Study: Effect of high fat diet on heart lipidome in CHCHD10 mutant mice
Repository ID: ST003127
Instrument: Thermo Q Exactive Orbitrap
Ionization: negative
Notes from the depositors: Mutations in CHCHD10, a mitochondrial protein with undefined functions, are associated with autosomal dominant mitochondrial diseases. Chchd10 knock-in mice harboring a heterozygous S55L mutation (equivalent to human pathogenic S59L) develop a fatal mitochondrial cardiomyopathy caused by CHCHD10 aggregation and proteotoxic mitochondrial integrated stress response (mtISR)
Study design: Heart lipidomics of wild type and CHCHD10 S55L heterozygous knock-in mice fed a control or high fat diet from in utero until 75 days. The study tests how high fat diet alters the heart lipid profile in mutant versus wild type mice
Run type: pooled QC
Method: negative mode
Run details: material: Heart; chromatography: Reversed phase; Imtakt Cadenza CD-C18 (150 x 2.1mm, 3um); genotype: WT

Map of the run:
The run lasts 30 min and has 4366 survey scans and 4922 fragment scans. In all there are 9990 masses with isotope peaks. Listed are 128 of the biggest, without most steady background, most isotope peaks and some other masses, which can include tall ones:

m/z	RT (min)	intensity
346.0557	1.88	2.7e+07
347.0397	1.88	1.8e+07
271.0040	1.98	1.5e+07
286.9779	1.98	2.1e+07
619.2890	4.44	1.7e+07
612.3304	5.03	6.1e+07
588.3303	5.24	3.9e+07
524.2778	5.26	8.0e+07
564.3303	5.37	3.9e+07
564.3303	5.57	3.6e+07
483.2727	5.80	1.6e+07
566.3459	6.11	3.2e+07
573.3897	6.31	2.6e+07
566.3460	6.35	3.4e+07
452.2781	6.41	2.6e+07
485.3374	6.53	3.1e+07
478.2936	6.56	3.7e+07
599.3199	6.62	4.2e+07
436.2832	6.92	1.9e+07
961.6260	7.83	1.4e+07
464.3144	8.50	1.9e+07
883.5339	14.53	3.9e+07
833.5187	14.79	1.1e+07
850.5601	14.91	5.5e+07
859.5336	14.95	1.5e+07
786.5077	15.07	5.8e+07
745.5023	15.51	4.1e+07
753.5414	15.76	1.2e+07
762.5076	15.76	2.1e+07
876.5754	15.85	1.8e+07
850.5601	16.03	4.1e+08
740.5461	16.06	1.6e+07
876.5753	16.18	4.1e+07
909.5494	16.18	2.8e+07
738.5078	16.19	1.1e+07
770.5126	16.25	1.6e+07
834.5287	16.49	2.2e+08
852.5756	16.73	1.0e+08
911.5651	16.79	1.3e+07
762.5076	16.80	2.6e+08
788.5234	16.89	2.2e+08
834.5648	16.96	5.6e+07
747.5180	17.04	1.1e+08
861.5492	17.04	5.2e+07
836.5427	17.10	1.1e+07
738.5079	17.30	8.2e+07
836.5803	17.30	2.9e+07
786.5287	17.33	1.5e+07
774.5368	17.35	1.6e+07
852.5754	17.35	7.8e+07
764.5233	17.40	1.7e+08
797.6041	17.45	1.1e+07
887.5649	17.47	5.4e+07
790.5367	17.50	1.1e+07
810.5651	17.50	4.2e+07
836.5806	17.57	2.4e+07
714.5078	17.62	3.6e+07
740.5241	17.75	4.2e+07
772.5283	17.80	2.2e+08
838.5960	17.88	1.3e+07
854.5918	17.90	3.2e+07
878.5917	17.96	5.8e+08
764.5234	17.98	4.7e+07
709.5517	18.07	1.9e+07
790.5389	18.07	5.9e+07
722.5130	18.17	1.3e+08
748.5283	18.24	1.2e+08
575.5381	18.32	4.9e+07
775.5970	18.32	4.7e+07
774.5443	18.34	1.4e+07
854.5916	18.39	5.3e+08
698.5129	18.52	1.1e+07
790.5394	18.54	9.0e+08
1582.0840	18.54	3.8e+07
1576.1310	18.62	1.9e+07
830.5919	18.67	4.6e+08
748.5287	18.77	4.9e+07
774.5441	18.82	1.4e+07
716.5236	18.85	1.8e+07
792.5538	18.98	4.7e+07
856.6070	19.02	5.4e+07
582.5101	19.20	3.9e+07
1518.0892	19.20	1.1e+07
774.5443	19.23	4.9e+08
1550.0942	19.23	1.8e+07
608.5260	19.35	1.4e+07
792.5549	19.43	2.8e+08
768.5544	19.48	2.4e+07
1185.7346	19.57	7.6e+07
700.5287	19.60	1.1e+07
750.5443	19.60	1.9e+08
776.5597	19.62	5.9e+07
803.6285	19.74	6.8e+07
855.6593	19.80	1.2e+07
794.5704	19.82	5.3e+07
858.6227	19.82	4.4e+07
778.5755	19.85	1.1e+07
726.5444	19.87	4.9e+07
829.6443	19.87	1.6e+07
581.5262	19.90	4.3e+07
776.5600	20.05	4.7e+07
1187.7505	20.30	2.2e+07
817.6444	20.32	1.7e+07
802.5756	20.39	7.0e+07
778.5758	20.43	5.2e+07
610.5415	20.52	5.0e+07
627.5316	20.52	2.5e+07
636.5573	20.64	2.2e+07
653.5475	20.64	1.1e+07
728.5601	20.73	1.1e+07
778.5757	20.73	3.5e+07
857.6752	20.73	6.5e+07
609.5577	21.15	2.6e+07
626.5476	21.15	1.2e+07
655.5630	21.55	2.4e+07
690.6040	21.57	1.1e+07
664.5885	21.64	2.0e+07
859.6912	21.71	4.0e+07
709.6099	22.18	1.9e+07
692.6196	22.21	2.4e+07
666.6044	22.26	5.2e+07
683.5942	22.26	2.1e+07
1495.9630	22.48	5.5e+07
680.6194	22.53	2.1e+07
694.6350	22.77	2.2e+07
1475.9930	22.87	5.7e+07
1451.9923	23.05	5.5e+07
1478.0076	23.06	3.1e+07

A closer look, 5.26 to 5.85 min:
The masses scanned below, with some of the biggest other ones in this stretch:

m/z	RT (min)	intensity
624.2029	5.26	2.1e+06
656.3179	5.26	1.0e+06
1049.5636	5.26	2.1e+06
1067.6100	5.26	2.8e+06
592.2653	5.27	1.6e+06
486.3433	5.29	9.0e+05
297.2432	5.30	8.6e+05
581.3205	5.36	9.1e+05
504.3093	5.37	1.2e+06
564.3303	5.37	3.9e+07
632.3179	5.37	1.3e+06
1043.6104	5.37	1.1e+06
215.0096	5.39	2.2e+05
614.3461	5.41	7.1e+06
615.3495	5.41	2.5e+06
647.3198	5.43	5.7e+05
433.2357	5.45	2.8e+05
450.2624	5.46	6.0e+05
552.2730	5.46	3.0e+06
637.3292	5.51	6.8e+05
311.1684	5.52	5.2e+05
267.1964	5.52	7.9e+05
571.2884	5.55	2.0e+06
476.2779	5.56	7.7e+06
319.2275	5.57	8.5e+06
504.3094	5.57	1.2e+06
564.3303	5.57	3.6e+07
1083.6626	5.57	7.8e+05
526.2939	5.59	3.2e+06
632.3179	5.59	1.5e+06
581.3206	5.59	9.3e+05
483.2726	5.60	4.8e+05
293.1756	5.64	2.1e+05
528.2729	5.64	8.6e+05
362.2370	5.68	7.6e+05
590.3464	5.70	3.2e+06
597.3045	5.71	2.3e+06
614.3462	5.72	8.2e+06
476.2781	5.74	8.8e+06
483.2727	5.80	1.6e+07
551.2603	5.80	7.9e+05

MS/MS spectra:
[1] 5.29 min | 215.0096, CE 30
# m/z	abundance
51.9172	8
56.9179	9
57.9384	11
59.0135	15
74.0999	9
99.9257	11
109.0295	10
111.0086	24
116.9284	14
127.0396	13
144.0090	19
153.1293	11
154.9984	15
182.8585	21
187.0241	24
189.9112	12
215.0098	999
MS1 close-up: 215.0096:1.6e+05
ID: Tentative composition C10H3N2O4-. A better scan would help confirm this.

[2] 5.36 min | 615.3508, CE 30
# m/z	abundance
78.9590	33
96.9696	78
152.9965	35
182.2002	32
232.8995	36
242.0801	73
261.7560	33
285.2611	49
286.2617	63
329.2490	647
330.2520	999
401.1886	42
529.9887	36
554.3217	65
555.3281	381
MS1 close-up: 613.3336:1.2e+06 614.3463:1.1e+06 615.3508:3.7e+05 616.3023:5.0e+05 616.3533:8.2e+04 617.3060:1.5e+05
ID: The ion is C31H53NO9P-. What was isolated is the M+1 isotope of that ion.

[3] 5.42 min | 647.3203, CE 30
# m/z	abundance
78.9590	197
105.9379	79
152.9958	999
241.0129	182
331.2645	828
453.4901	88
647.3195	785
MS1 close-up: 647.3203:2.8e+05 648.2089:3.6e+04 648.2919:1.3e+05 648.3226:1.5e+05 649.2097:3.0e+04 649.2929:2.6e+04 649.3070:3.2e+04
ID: Fragments are those of a lysophosphatidylinositol. Mass fits LPI 22:4, C31H53O12P, as [M-H]-.
Peak assignments:
  m/z 78.9590 O3P-
  m/z 152.9958 C3H6O5P-
  m/z 331.2645 C22H35O2-
  m/z 647.3195 C31H52O12P- (precursor)

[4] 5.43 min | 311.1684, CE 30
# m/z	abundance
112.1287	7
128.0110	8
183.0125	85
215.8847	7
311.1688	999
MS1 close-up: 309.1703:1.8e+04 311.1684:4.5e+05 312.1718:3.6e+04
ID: Tentative composition C17H27O3S-.
Peak assignments:
  m/z 183.0125 C8H7O3S-
  m/z 311.1688 C17H27O3S- (precursor)
Ranked candidates for C17H28O3S [M-H]-:
  C11-LAS, CCCCCCC(CCCC)c1ccc(S(=O)(=O)O)cc1, p=0.23
  4-undecan-3-ylbenzenesulfonic acid, CCCCCCCCC(CC)c1ccc(S(=O)(=O)O)cc1, p=0.03
  something else, p=0.74

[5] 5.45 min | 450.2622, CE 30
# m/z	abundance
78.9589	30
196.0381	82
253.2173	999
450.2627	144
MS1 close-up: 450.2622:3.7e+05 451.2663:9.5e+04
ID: [M-H]- of LPE 16:1, C21H42NO7P (rule-based lipid annotation).
Peak assignments:
  m/z 196.0381 C5H11NO5P-
  m/z 253.2173 C16H29O2-
  m/z 450.2627 C21H41NO7P- (precursor)

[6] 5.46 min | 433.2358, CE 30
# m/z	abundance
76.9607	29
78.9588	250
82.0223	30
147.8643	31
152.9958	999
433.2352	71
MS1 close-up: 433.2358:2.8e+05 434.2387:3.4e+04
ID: Likely the lipid LPA 18:2 (C21H39O7P, [M-H]-).
Peak assignments:
  m/z 78.9588 O3P-
  m/z 152.9958 C3H6O5P-
  m/z 433.2352 C21H38O7P- (precursor)

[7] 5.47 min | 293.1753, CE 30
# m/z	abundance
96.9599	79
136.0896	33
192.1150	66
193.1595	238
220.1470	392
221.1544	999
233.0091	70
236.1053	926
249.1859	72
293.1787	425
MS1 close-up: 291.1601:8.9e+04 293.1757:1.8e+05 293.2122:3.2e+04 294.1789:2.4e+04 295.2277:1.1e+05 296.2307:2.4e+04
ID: Likely CC(C)(C)C1=CC(O)(CCC(=O)O)C=C(C(C)(C)C)C1=O or a close isomer (C17H26O4, [M-H]-). Class: Prenol lipids.
Peak assignments:
  m/z 193.1595 C13H21O-
  m/z 220.1470 C14H20O2-•
  m/z 221.1544 C14H21O2-
  m/z 236.1053 C13H16O4-•
  m/z 249.1859 C16H25O2-
  m/z 293.1787 C17H25O4- (precursor)
Ranked candidates for C17H26O4 [M-H]-:
  CC(C)(C)C1=CC(O)(CCC(=O)O)C=C(C(C)(C)C)C1=O, p=0.44
  something else, p=0.56

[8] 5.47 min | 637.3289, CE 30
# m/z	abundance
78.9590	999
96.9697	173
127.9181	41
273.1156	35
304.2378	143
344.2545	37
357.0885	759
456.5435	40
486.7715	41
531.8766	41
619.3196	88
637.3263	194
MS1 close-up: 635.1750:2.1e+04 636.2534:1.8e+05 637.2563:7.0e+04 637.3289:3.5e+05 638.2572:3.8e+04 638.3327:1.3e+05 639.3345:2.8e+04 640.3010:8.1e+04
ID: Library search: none. Ranked ion formulas (unconfirmed): C29H54N2O9PS- 0.77. Top candidate: [M-H]- of C29H55N2O9PS. Assuming C29H54N2O9PS-: fragments: 619.3196 C29H52N2O8PS-, 357.0885 C11H22N2O7PS-, 96.9697 H2O4P-, 78.9590 O3P-.

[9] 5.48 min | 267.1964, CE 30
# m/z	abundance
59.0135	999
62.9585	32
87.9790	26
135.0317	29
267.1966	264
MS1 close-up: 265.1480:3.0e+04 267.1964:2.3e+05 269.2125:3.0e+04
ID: C16H27O3-; most likely C16H28O3 as [M-H]-. No structure assigned.
Peak assignments:
  m/z 59.0135 C2H3O2-
  m/z 267.1966 C16H27O3- (precursor)

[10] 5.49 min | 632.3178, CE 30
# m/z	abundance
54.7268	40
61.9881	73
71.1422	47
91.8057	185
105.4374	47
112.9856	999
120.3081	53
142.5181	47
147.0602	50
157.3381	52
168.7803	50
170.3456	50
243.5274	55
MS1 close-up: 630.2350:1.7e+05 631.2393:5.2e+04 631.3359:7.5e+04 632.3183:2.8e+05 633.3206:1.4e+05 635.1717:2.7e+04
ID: The ion is C28H52NNaO11P-. This ion alone may not settle the call.
Peak assignments:
  m/z 112.9856 C2H2NaO4-

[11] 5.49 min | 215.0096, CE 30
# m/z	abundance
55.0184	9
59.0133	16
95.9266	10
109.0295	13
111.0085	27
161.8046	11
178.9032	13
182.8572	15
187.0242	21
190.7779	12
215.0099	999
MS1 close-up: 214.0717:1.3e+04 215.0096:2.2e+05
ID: Tentative composition C10H3N2O4-. A better scan would help confirm this.

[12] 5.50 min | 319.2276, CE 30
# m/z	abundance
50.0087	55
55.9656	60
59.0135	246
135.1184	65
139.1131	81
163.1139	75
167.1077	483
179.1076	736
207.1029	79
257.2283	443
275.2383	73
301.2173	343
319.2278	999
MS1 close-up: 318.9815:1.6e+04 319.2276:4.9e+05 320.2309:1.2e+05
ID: Tentatively the lipid FA 20:4;O (C20H32O3, [M-H]-).
Peak assignments:
  m/z 59.0135 C2H3O2-
  m/z 135.1184 C10H15-
  m/z 139.1131 C9H15O-
  m/z 167.1077 C10H15O2-
  m/z 179.1076 C11H15O2-
  m/z 207.1029 C12H15O3-
  m/z 257.2283 C19H29-
  m/z 275.2383 C19H31O-
  m/z 301.2173 C20H29O2-
  m/z 319.2278 C20H31O3- (precursor)

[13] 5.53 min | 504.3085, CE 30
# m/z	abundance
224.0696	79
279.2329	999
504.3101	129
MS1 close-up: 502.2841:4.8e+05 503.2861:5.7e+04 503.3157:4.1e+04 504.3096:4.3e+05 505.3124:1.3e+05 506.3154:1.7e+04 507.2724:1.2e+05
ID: Tentative composition C25H47NO7P-. This ion alone may not settle the call.
Peak assignments:
  m/z 224.0696 C7H15NO5P-
  m/z 279.2329 C18H31O2-
  m/z 504.3101 C25H47NO7P- (precursor)

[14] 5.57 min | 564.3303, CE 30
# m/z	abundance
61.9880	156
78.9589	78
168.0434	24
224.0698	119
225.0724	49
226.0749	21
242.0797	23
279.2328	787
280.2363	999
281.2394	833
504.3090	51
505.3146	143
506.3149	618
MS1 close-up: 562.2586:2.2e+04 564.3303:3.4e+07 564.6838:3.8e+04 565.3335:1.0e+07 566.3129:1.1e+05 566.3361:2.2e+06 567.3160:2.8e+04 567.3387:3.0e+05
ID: Fragments are those of a lysophosphatidylcholine. Mass fits LPC 18:2, C26H50NO7P, as [M+HCOO]-.
Peak assignments:
  m/z 78.9589 O3P-
  m/z 224.0698 C7H15NO5P-
  m/z 279.2328 C18H31O2-
  m/z 504.3090 C25H47NO7P-

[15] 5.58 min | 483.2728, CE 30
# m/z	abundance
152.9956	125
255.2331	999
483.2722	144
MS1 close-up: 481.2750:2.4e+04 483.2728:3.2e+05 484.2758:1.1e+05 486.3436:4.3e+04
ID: Tentatively the lipid LPG 16:0 (C22H45O9P, [M-H]-).
Peak assignments:
  m/z 152.9956 C3H6O5P-
  m/z 255.2331 C16H31O2-
  m/z 483.2722 C22H44O9P- (precursor)

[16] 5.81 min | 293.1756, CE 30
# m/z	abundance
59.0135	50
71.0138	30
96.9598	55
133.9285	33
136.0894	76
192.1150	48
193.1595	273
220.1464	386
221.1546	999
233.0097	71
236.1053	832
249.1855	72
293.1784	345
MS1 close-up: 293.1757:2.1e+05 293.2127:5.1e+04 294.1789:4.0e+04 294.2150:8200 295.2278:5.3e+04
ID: Likely CC(C)(C)C1=CC(O)(CCC(=O)O)C=C(C(C)(C)C)C1=O or a close isomer (C17H26O4, [M-H]-). Class: Prenol lipids.
Peak assignments:
  m/z 59.0135 C2H3O2-
  m/z 193.1595 C13H21O-
  m/z 220.1464 C14H20O2-•
  m/z 221.1546 C14H21O2-
  m/z 236.1053 C13H16O4-•
  m/z 249.1855 C16H25O2-
  m/z 293.1784 C17H25O4- (precursor)
Ranked candidates for C17H26O4 [M-H]-:
  CC(C)(C)C1=CC(O)(CCC(=O)O)C=C(C(C)(C)C)C1=O, p=0.44
  something else, p=0.56

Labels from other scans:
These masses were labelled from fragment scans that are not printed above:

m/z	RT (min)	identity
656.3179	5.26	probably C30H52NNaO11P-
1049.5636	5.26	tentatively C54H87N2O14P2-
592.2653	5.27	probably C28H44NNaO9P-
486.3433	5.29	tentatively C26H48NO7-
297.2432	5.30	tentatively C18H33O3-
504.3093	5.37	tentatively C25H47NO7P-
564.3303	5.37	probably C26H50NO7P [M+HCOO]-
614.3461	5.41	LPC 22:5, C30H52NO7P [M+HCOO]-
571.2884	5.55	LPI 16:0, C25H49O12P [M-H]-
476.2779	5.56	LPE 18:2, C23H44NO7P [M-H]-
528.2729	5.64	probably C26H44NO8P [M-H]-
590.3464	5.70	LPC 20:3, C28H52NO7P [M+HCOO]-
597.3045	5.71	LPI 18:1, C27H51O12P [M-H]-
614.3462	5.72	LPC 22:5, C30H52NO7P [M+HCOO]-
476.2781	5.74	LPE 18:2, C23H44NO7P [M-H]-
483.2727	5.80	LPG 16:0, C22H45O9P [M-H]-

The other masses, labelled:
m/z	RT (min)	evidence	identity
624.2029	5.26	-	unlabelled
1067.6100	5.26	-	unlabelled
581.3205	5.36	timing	probably [M+NO3]- of the molecule that gives 564.3303 (C26H50NO7P)
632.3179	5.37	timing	probably [M+HCOO+HCOONa]- of the molecule that gives 564.3303 (C26H50NO7P)
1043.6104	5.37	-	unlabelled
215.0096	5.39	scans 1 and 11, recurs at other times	tentatively C10H3N2O4- (perhaps background, or a peak's tail)
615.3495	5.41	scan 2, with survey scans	probably an isotope peak of 614.3461
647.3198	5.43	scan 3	LPI 22:4, C31H53O12P [M-H]-
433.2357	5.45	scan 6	likely LPA 18:2, C21H39O7P [M-H]-
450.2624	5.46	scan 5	LPE 16:1, C21H42NO7P [M-H]-
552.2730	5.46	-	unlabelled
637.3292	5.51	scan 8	unlabelled
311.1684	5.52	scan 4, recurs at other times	tentatively C17H27O3S- (perhaps background, or a peak's tail)
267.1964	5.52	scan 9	probably C16H28O3 [M-H]-
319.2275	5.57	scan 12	tentatively FA 20:4;O, C20H32O3 [M-H]-
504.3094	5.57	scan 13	tentatively C25H47NO7P-
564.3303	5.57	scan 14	LPC 18:2, C26H50NO7P [M+HCOO]-
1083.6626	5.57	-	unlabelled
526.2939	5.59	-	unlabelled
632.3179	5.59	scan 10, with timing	probably [M+HCOO+HCOONa]- of the molecule that gives 564.3303 (LPC 18:2)
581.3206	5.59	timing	probably [M+NO3]- of the molecule that gives 564.3303 (LPC 18:2)
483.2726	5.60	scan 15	tentatively LPG 16:0, C22H45O9P [M-H]-
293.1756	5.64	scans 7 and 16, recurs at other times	likely CC(C)(C)C1=CC(O)(CCC(=O)O)C=C(C(C)(C)C)C1=O or an isomer, C17H26O4 [M-H]-, usually a lab contaminant (perhaps background, or a peak's tail)
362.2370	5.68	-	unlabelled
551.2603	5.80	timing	probably [M-H+HCOONa]- of the molecule that gives 483.2727 (LPG 16:0)

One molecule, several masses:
- At 5.37 min, 3 masses probably come from one molecule, C26H50NO7P: 564.3303 [M+HCOO]-, 581.3205 [M+NO3]- and 632.3179 [M+HCOO+HCOONa]-.
- At 5.57 min, 3 masses probably come from one molecule, LPC 18:2 (C26H50NO7P): 564.3303 [M+HCOO]-, 581.3206 [M+NO3]- and 632.3179 [M+HCOO+HCOONa]-.
- At 5.80 min, 2 masses probably come from one molecule, LPG 16:0 (C22H45O9P): 483.2727 [M-H]- and 551.2603 [M-H+HCOONa]-.